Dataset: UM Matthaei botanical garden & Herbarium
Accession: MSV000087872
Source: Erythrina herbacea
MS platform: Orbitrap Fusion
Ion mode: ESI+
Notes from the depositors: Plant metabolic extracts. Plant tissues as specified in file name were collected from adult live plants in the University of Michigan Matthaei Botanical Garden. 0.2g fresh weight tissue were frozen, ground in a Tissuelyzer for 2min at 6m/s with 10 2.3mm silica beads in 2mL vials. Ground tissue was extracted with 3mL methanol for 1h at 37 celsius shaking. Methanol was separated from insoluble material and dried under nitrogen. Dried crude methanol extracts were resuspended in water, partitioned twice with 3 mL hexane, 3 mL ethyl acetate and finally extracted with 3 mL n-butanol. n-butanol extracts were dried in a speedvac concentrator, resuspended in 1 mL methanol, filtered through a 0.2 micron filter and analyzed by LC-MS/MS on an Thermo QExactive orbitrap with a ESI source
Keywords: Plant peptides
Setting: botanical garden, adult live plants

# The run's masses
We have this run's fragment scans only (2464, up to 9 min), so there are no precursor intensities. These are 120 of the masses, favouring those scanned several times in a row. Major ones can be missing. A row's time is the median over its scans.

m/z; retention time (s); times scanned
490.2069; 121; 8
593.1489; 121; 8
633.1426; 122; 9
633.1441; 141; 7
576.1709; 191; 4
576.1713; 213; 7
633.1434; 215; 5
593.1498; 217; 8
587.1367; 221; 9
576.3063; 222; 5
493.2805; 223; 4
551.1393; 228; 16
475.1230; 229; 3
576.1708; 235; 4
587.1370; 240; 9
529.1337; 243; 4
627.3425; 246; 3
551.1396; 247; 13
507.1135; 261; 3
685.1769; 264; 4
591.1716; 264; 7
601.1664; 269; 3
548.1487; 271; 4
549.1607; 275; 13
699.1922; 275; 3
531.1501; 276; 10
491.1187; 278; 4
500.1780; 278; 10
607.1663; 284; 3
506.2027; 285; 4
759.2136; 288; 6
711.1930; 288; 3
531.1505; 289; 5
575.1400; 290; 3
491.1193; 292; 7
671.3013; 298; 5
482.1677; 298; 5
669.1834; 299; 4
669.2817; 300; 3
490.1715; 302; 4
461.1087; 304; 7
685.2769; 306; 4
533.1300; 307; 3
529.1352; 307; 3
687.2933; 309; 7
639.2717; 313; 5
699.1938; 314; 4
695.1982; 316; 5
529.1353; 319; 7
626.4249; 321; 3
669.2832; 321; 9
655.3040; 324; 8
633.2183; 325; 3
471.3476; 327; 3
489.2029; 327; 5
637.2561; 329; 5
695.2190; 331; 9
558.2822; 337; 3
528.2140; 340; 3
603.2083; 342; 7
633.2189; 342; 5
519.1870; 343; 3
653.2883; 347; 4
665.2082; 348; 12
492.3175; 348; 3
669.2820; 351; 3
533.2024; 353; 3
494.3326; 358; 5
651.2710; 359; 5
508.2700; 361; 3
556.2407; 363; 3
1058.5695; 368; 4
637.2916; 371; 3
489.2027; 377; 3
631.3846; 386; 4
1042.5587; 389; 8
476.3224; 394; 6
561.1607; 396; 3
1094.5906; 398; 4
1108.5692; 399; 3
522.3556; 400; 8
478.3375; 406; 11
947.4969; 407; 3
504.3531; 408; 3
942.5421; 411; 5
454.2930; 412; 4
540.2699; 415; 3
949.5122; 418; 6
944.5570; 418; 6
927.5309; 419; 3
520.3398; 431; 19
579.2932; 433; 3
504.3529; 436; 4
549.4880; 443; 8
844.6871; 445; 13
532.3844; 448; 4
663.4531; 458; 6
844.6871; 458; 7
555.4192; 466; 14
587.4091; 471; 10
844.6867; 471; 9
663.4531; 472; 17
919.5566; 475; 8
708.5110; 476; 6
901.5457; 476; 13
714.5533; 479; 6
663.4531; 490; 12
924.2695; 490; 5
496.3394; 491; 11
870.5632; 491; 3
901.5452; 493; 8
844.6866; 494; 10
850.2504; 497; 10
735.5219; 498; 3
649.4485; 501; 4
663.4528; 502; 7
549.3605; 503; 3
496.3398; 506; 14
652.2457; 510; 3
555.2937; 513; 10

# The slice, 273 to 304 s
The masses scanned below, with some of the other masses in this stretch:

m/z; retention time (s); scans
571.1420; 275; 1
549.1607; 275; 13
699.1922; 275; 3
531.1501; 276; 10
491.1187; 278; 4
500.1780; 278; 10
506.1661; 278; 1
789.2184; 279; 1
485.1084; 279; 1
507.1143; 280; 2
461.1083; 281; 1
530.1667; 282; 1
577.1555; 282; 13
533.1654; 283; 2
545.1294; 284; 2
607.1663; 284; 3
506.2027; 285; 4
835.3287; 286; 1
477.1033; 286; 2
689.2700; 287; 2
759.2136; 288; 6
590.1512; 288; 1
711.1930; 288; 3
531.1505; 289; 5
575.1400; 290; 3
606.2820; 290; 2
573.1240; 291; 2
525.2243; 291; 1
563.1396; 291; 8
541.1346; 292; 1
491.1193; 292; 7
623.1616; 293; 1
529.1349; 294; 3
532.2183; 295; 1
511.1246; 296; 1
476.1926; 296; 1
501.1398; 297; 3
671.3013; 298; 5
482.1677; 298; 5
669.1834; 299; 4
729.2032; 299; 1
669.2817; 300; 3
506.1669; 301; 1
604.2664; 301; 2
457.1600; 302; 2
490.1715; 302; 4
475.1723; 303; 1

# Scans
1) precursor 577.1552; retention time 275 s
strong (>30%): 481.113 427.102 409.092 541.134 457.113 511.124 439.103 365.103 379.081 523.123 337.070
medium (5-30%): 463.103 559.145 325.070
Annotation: Ion formula C27H29O14+; adduct and structure open. Estimated probability 1.00.
Assigned peaks:
- 559.145 = C27H27O13+ (H2O lost)
- 541.134 = C27H25O12+ (2 H2O lost)
- 523.123 = C27H23O11+ (3 H2O lost)
- 511.124 = C26H23O11+
- 481.113 = C25H21O10+
- 463.103 = C25H19O9+
- 457.113 = C23H21O10+
- 439.103 = C23H19O9+
- 427.102 = C22H19O9+
- 409.092 = C22H17O8+
- 379.081 = C21H15O7+
- 365.103 = C21H17O6+
- 337.070 = C19H13O6+
- 325.070 = C18H13O6+
Ranked candidates for C27H30O15 [M+H-H2O]+:
- 0.20 Vicenin 2, O=c1cc(-c2ccc(O)cc2)oc2c(C3OC(CO)C(O)C(O)C3O)c(O)c(C3OC(CO)C(O)C(O)C3O)c(O)c12
- 0.06 O=c1c(-c2ccc(O)cc2)coc2c(C3OC(CO)C(O)C(O)C3O)c(O)c(C3OC(CO)C(O)C(O)C3O)c(O)c12
- 0.74 other

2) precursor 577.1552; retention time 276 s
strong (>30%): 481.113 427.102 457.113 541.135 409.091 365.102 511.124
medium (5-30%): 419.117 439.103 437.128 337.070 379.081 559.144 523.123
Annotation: Ion C27H29O14+, likely [M+H]+ of C27H28O14; structure open. Estimated probability 0.98.
Assigned peaks:
- 559.144 = C27H27O13+ (H2O lost)
- 541.135 = C27H25O12+ (2 H2O lost)
- 523.123 = C27H23O11+ (3 H2O lost)
- 511.124 = C26H23O11+
- 481.113 = C25H21O10+
- 457.113 = C23H21O10+
- 439.103 = C23H19O9+
- 427.102 = C22H19O9+
- 409.091 = C22H17O8+
- 379.081 = C21H15O7+
- 365.102 = C21H17O6+
- 337.070 = C19H13O6+

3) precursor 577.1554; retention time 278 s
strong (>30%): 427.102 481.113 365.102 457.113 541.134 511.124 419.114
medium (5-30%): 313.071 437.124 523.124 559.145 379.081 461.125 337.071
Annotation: Ion C27H29O14+, likely [M+H]+ of C27H28O14; structure open. Estimated probability 0.98.
Assigned peaks:
- 559.145 = C27H27O13+ (H2O lost)
- 541.134 = C27H25O12+ (2 H2O lost)
- 523.124 = C27H23O11+ (3 H2O lost)
- 511.124 = C26H23O11+
- 481.113 = C25H21O10+
- 461.125 = C26H21O8+
- 457.113 = C23H21O10+
- 437.124 = C24H21O8+
- 427.102 = C22H19O9+
- 419.114 = C24H19O7+
- 379.081 = C21H15O7+
- 365.102 = C21H17O6+
- 337.071 = C19H13O6+
- 313.071 = C17H13O6+

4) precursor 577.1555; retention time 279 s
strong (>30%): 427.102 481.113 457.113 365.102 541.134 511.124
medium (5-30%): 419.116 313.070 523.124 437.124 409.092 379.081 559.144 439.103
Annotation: Ion C27H29O14+, likely [M+H]+ of C27H28O14; structure open. Estimated probability 0.98.
Assigned peaks:
- 559.144 = C27H27O13+ (H2O lost)
- 541.134 = C27H25O12+ (2 H2O lost)
- 523.124 = C27H23O11+ (3 H2O lost)
- 511.124 = C26H23O11+
- 481.113 = C25H21O10+
- 457.113 = C23H21O10+
- 439.103 = C23H19O9+
- 437.124 = C24H21O8+
- 427.102 = C22H19O9+
- 409.092 = C22H17O8+
- 379.081 = C21H15O7+
- 365.102 = C21H17O6+

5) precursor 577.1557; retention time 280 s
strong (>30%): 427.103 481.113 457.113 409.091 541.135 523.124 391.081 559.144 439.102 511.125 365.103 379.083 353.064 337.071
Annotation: Ion formula C27H29O14+; adduct and structure open. Estimated probability 1.00.
Assigned peaks:
- 559.144 = C27H27O13+ (H2O lost)
- 541.135 = C27H25O12+ (2 H2O lost)
- 523.124 = C27H23O11+ (3 H2O lost)
- 511.125 = C26H23O11+
- 481.113 = C25H21O10+
- 457.113 = C23H21O10+
- 439.102 = C23H19O9+
- 427.103 = C22H19O9+
- 409.091 = C22H17O8+
- 379.083 = C21H15O7+
- 365.103 = C21H17O6+
- 337.071 = C19H13O6+
Ranked candidates for C27H30O15 [M+H-H2O]+:
- 0.20 Vicenin 2, O=c1cc(-c2ccc(O)cc2)oc2c(C3OC(CO)C(O)C(O)C3O)c(O)c(C3OC(CO)C(O)C(O)C3O)c(O)c12
- 0.06 O=c1c(-c2ccc(O)cc2)coc2c(C3OC(CO)C(O)C(O)C3O)c(O)c(C3OC(CO)C(O)C(O)C3O)c(O)c12
- 0.74 other

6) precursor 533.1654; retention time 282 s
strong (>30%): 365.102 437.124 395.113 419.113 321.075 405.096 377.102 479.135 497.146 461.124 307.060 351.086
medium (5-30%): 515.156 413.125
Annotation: Ion C26H29O12+, likely [M+H]+ of C26H28O12; structure open. Estimated probability 0.96.
Assigned peaks:
- 515.156 = C26H27O11+ (H2O lost)
- 497.146 = C26H25O10+ (2 H2O lost)
- 479.135 = C26H23O9+ (3 H2O lost)
- 461.124 = C26H21O8+
- 437.124 = C24H21O8+
- 419.113 = C24H19O7+
- 395.113 = C22H19O7+
- 365.102 = C21H17O6+
- 351.086 = C20H15O6+
- 321.075 = C19H13O5+
- 307.060 = C18H11O5+

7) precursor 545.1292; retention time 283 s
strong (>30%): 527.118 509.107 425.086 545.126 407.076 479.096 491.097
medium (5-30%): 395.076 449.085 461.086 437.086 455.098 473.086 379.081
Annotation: Best ion formula, uncertain: C26H25O13+. Estimated probability 0.78.
Assigned peaks:
- 545.126 = C26H25O13+ precursor
- 527.118 = C26H23O12+ (H2O lost)
- 509.107 = C26H21O11+ (2 H2O lost)
- 491.097 = C26H19O10+ (3 H2O lost)
- 479.096 = C25H19O10+
- 461.086 = C25H17O9+
- 455.098 = C23H19O10+ (C3H6O3 lost)
- 437.086 = C23H17O9+
- 425.086 = C22H17O9+
- 407.076 = C22H15O8+
- 395.076 = C21H15O8+
- 379.081 = C21H15O7+

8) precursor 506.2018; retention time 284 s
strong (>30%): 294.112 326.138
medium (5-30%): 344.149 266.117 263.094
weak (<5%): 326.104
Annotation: Best ion formula, uncertain: C25H32NO10+. This scan alone may not settle the call. Estimated probability 0.85.
Assigned peaks:
- 344.149 = C19H22NO5+
- 326.138 = C19H20NO4+
- 294.112 = C18H16NO3+
- 266.117 = C17H16NO2+
- 263.094 = C17H13NO2+•

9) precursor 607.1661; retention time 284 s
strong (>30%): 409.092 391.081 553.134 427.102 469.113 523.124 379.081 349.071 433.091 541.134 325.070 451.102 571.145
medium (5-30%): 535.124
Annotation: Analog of Isoschaftoside (O=c1cc(-c2ccc(O)cc2)oc2c(C3OC(CO)C(O)C(O)C3O)c(O)c(C3OCC(O)C(O)C3O)c(O)c12); mass difference +42.0106, +C2H2O. 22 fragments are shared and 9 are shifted. Formula C28H30O15, [M+H]+. The formula is firmer than the structure.
Assigned peaks:
- 571.145 = C28H27O13+ (2 H2O lost)
- 553.134 = C28H25O12+ (3 H2O lost)
- 541.134 = C27H25O12+
- 535.124 = C28H23O11+
- 523.124 = C27H23O11+
- 469.113 = C24H21O10+
- 427.102 = C22H19O9+
- 409.092 = C22H17O8+
- 379.081 = C21H15O7+
- 349.071 = C20H13O6+
- 325.070 = C18H13O6+

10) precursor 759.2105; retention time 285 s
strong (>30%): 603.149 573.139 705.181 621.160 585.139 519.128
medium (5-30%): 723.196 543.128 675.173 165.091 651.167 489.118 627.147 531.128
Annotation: Best ion formula, uncertain: C36H39O18+.

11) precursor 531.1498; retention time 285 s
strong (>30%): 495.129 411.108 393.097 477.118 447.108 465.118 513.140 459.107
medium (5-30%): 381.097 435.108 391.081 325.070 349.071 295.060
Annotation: Best ion formula, uncertain: C26H27O12+. Estimated probability 0.89.
Assigned peaks:
- 513.140 = C26H25O11+ (H2O lost)
- 495.129 = C26H23O10+ (2 H2O lost)
- 477.118 = C26H21O9+ (3 H2O lost)
- 465.118 = C25H21O9+
- 459.107 = C26H19O8+
- 447.108 = C25H19O8+
- 435.108 = C24H19O8+
- 411.108 = C22H19O8+
- 393.097 = C22H17O7+
- 381.097 = C21H17O7+
- 349.071 = C20H13O6+
- 325.070 = C18H13O6+
- 295.060 = C17H11O5+

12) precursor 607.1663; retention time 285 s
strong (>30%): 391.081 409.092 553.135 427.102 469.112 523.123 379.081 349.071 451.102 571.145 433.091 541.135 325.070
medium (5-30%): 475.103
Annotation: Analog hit: Isoschaftoside | O=c1cc(-c2ccc(O)cc2)oc2c(C3OC(CO)C(O)C(O)C3O)c(O)c(C3OCC(O)C(O)C3O)c(O)c12 | [M+H]+ | delta +42.0106 | +C2H2O. 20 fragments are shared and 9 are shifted. Formula C28H30O15, [M+H]+. The formula is firmer than the structure.
Assigned peaks:
- 571.145 = C28H27O13+ (2 H2O lost)
- 553.135 = C28H25O12+ (3 H2O lost)
- 541.135 = C27H25O12+
- 523.123 = C27H23O11+
- 475.103 = C26H19O9+
- 469.112 = C24H21O10+
- 427.102 = C22H19O9+
- 409.092 = C22H17O8+
- 379.081 = C21H15O7+
- 349.071 = C20H13O6+

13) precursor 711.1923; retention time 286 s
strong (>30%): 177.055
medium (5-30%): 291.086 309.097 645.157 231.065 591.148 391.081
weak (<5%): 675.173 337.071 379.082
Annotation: Ion C35H35O16+, likely [M+H]+ of C35H34O16; structure open. This scan alone may not settle the call. Estimated probability 0.79.
Assigned peaks:
- 675.173 = C35H31O14+ (2 H2O lost)
- 391.081 = C22H15O7+
- 379.082 = C21H15O7+
- 337.071 = C19H13O6+
- 309.097 = C15H17O7+
- 291.086 = C15H15O6+
- 231.065 = C13H11O4+
- 177.055 = C10H9O3+

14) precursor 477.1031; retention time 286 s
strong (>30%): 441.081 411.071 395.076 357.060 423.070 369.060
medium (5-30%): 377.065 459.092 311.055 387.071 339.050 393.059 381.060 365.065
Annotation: Ion formula C22H21O12+; adduct and structure open. Estimated probability 0.96.
Assigned peaks:
- 459.092 = C22H19O11+ (H2O lost)
- 441.081 = C22H17O10+ (2 H2O lost)
- 423.070 = C22H15O9+ (3 H2O lost)
- 411.071 = C21H15O9+
- 395.076 = C21H15O8+
- 387.071 = C19H15O9+ (C3H6O3 lost)
- 377.065 = C21H13O7+
- 369.060 = C19H13O8+
- 365.065 = C20H13O7+
- 357.060 = C18H13O8+
- 339.050 = C18H11O7+
- 311.055 = C17H11O6+

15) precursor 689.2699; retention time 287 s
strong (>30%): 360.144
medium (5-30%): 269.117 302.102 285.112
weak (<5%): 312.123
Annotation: Best ion formula, uncertain: C35H42N2NaO11+. Another ion of the same compound would help confirm this. Estimated probability 0.55.
Assigned peaks:
- 360.144 = C19H22NO6+
- 312.123 = C18H18NO4+
- 302.102 = C16H16NO5+
- 285.112 = C17H17O4+
- 269.117 = C17H17O3+

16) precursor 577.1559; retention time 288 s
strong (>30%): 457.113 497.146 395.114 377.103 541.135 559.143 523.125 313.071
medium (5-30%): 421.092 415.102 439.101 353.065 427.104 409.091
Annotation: Ion C27H29O14+, likely [M+H]+ of C27H28O14; structure open. Estimated probability 0.95. Likely class: Flavonoids.
Assigned peaks:
- 541.135 = C27H25O12+ (2 H2O lost)
- 523.125 = C27H23O11+ (3 H2O lost)
- 497.146 = C26H25O10+ (CH4O4 lost)
- 457.113 = C23H21O10+
- 427.104 = C22H19O9+
- 415.102 = C21H19O9+
- 377.103 = C22H17O6+
- 353.065 = C19H13O7+
- 313.071 = C17H13O6+

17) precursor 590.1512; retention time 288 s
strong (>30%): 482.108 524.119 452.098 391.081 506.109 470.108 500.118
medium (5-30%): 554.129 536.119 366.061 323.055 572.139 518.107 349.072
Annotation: Formula candidates: C27H28NO14+, score 0.77. If C27H28NO14+: peaks explained: 572.139 C27H26NO13+, 554.129 C27H24NO12+, 536.119 C27H22NO11+, 524.119 C26H22NO11+, 518.107 C27H20NO10+, 506.109 C26H20NO10+, 500.118 C24H22NO11+, 482.108 C24H20NO10+, 470.108 C23H20NO10+, 452.098 C23H18NO9+, 391.081 C22H15O7+, 366.061 C19H12NO7+, 349.072 C20H13O6+, 323.055 C18H11O6+.

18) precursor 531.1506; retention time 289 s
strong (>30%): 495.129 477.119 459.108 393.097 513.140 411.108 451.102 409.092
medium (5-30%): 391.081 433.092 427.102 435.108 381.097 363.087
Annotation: Ion C26H27O12+, likely [M+H]+ of C26H26O12; structure open. Estimated probability 0.93. Likely class: Flavonoids.
Assigned peaks:
- 513.140 = C26H25O11+ (H2O lost)
- 495.129 = C26H23O10+ (2 H2O lost)
- 477.119 = C26H21O9+ (3 H2O lost)
- 459.108 = C26H19O8+
- 451.102 = C24H19O9+
- 435.108 = C24H19O8+
- 433.092 = C24H17O8+
- 427.102 = C22H19O9+
- 411.108 = C22H19O8+
- 409.092 = C22H17O8+
- 393.097 = C22H17O7+
- 381.097 = C21H17O7+
- 363.087 = C21H15O6+

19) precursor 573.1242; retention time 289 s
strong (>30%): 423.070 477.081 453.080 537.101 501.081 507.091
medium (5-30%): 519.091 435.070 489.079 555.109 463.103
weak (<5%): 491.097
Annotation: Ion C27H25O14+, likely [M+H]+ of C27H24O14; structure open. Estimated probability 0.80.
Assigned peaks:
- 519.091 = C27H19O11+ (3 H2O lost)
- 501.081 = C27H17O10+
- 491.097 = C26H19O10+
- 477.081 = C25H17O10+
- 463.103 = C25H19O9+
- 435.070 = C23H15O9+
- 423.070 = C22H15O9+

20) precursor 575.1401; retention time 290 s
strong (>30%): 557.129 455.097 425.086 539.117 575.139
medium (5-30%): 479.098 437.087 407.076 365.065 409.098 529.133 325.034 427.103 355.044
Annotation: Best formula C21H19FN10O9 as [M+H]+; not identified further.
Assigned peaks:
- 575.139 = C21H20FN10O9+ precursor
- 557.129 = C21H18FN10O8+ (H2O lost)
- 539.117 = C21H16FN10O7+ (2 H2O lost)
- 529.133 = C20H18FN10O7+ (CH2O2 lost)
- 479.098 = C19H12FN10O5+
- 427.103 = C16H12FN10O4+

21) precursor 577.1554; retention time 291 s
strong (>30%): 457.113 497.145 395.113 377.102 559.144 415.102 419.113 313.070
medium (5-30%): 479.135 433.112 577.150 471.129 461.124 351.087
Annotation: Ion C27H29O14+, likely [M+H]+ of C27H28O14; structure open. Estimated probability 0.95. Likely class: Flavonoids.
Assigned peaks:
- 577.150 = C27H29O14+ precursor
- 559.144 = C27H27O13+ (H2O lost)
- 497.145 = C26H25O10+ (CH4O4 lost)
- 479.135 = C26H23O9+
- 471.129 = C24H23O10+
- 461.124 = C26H21O8+
- 457.113 = C23H21O10+
- 433.112 = C21H21O10+
- 419.113 = C24H19O7+
- 415.102 = C21H19O9+
- 395.113 = C22H19O7+
- 377.102 = C22H17O6+
- 351.087 = C20H15O6+
- 313.070 = C17H13O6+

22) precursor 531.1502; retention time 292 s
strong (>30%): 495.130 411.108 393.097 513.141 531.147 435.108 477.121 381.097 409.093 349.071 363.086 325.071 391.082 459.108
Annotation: Losses from the precursor: H2O to 513.141, 2 H2O to 495.130, 3 H2O to 477.121. Formula candidates: C27H23N4O8+, score 0.43.

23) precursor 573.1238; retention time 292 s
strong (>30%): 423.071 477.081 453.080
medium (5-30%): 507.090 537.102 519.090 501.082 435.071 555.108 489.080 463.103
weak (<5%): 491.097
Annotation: Ion C27H25O14+, likely [M+H]+ of C27H24O14; structure open. Estimated probability 0.80.
Assigned peaks:
- 537.102 = C27H21O12+ (2 H2O lost)
- 501.082 = C27H17O10+
- 491.097 = C26H19O10+
- 477.081 = C25H17O10+
- 463.103 = C25H19O9+
- 435.071 = C23H15O9+
- 423.071 = C22H15O9+

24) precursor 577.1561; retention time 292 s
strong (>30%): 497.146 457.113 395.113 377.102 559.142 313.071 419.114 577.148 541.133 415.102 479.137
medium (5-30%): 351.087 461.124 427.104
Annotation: Ion C27H29O14+, likely [M+H]+ of C27H28O14; structure open. Estimated probability 0.95. Likely class: Flavonoids.
Assigned peaks:
- 541.133 = C27H25O12+ (2 H2O lost)
- 497.146 = C26H25O10+ (CH4O4 lost)
- 461.124 = C26H21O8+
- 457.113 = C23H21O10+
- 427.104 = C22H19O9+
- 419.114 = C24H19O7+
- 415.102 = C21H19O9+
- 395.113 = C22H19O7+
- 377.102 = C22H17O6+
- 351.087 = C20H15O6+
- 313.071 = C17H13O6+

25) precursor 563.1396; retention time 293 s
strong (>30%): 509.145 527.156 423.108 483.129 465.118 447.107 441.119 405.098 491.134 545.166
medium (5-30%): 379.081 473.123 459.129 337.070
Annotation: Best ion formula, uncertain: C26H27O14+. Estimated probability 0.83.
Assigned peaks:
- 483.129 = C25H23O10+ (CH4O4 lost)
- 465.118 = C25H21O9+
- 459.129 = C23H23O10+
- 447.107 = C25H19O8+
- 441.119 = C23H21O9+
- 423.108 = C23H19O8+
- 405.098 = C23H17O7+
- 379.081 = C21H15O7+
- 337.070 = C19H13O6+

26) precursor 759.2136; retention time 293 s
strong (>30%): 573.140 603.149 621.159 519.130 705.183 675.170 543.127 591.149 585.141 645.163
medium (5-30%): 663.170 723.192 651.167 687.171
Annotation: Best ion formula, uncertain: C36H39O18+. Estimated probability 0.63.
Assigned peaks:
- 723.192 = C36H35O16+ (2 H2O lost)
- 705.183 = C36H33O15+ (3 H2O lost)
- 687.171 = C36H31O14+
- 675.170 = C35H31O14+
- 663.170 = C34H31O14+
- 621.159 = C32H29O13+
- 591.149 = C31H27O12+
- 519.130 = C28H23O10+

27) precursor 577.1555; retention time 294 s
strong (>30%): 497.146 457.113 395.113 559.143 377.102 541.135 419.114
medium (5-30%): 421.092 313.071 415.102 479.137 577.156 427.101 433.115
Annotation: Ion C27H29O14+, likely [M+H]+ of C27H28O14; structure open. Estimated probability 0.95. Likely class: Flavonoids.
Assigned peaks:
- 577.156 = C27H29O14+ precursor
- 541.135 = C27H25O12+ (2 H2O lost)
- 457.113 = C23H21O10+
- 433.115 = C21H21O10+
- 419.114 = C24H19O7+
- 415.102 = C21H19O9+
- 395.113 = C22H19O7+
- 377.102 = C22H17O6+
- 313.071 = C17H13O6+

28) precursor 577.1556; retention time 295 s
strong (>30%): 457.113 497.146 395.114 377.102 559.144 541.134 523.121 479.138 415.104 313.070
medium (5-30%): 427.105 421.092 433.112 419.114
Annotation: Ion formula C27H29O14+; adduct and structure open. Estimated probability 0.95. Likely class: Flavonoids.
Assigned peaks:
- 559.144 = C27H27O13+ (H2O lost)
- 541.134 = C27H25O12+ (2 H2O lost)
- 457.113 = C23H21O10+
- 433.112 = C21H21O10+
- 419.114 = C24H19O7+
- 415.104 = C21H19O9+
- 395.114 = C22H19O7+
- 377.102 = C22H17O6+

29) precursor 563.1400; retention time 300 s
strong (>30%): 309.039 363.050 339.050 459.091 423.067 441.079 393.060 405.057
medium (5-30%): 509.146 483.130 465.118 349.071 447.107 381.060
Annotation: Best ion formula, uncertain: C26H27O14+.

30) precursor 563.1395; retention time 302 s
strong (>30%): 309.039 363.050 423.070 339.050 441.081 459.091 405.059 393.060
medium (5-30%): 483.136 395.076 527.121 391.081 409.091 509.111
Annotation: Best ion formula, uncertain: C26H27O14+.

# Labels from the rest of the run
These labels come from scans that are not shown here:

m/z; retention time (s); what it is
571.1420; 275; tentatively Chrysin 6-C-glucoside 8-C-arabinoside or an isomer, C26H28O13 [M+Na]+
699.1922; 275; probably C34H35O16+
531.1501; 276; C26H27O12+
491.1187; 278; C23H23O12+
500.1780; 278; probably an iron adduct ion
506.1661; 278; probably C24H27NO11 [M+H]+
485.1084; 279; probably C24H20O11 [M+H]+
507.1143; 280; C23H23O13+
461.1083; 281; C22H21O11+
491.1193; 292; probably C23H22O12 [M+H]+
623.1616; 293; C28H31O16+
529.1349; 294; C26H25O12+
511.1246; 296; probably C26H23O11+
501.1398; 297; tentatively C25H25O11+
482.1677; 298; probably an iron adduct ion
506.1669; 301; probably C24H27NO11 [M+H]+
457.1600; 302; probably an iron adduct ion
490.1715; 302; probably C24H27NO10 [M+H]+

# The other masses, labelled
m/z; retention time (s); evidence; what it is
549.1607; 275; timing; probably [M+H]+ of the molecule that gives 571.1420 (tentatively Chrysin 6-C-glucoside 8-C-arabinoside or an isomer)
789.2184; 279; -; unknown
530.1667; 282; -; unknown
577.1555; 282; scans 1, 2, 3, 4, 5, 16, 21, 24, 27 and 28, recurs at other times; probably C27H28O14 [M+H]+ (perhaps background, or a peak's tail)
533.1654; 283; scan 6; probably C26H28O12 [M+H]+
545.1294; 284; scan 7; tentatively C26H25O13+
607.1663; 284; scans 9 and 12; probably C28H30O15 [M+H]+
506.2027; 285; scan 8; tentatively C25H32NO10+
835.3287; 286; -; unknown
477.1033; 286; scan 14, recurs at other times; C22H21O12+ (perhaps background, or a peak's tail)
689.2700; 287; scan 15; tentatively C35H42N2NaO11+
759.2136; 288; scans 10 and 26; tentatively C36H39O18+
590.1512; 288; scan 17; unknown
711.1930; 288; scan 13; probably C35H34O16 [M+H]+
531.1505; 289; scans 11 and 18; probably C26H26O12 [M+H]+
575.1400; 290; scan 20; probably C21H19FN10O9 [M+H]+
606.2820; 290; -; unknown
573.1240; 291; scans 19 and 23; probably C27H24O14 [M+H]+
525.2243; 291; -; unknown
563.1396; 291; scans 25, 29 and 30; tentatively C26H27O14+
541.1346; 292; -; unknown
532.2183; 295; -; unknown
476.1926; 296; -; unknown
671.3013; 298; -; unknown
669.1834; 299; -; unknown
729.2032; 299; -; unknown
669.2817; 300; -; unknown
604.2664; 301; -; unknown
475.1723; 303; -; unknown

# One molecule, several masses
- At 275 s, 2 masses probably come from one molecule, tentatively Chrysin 6-C-glucoside 8-C-arabinoside or an isomer (C26H28O13): 571.1420 [M+Na]+ and 549.1607 [M+H]+.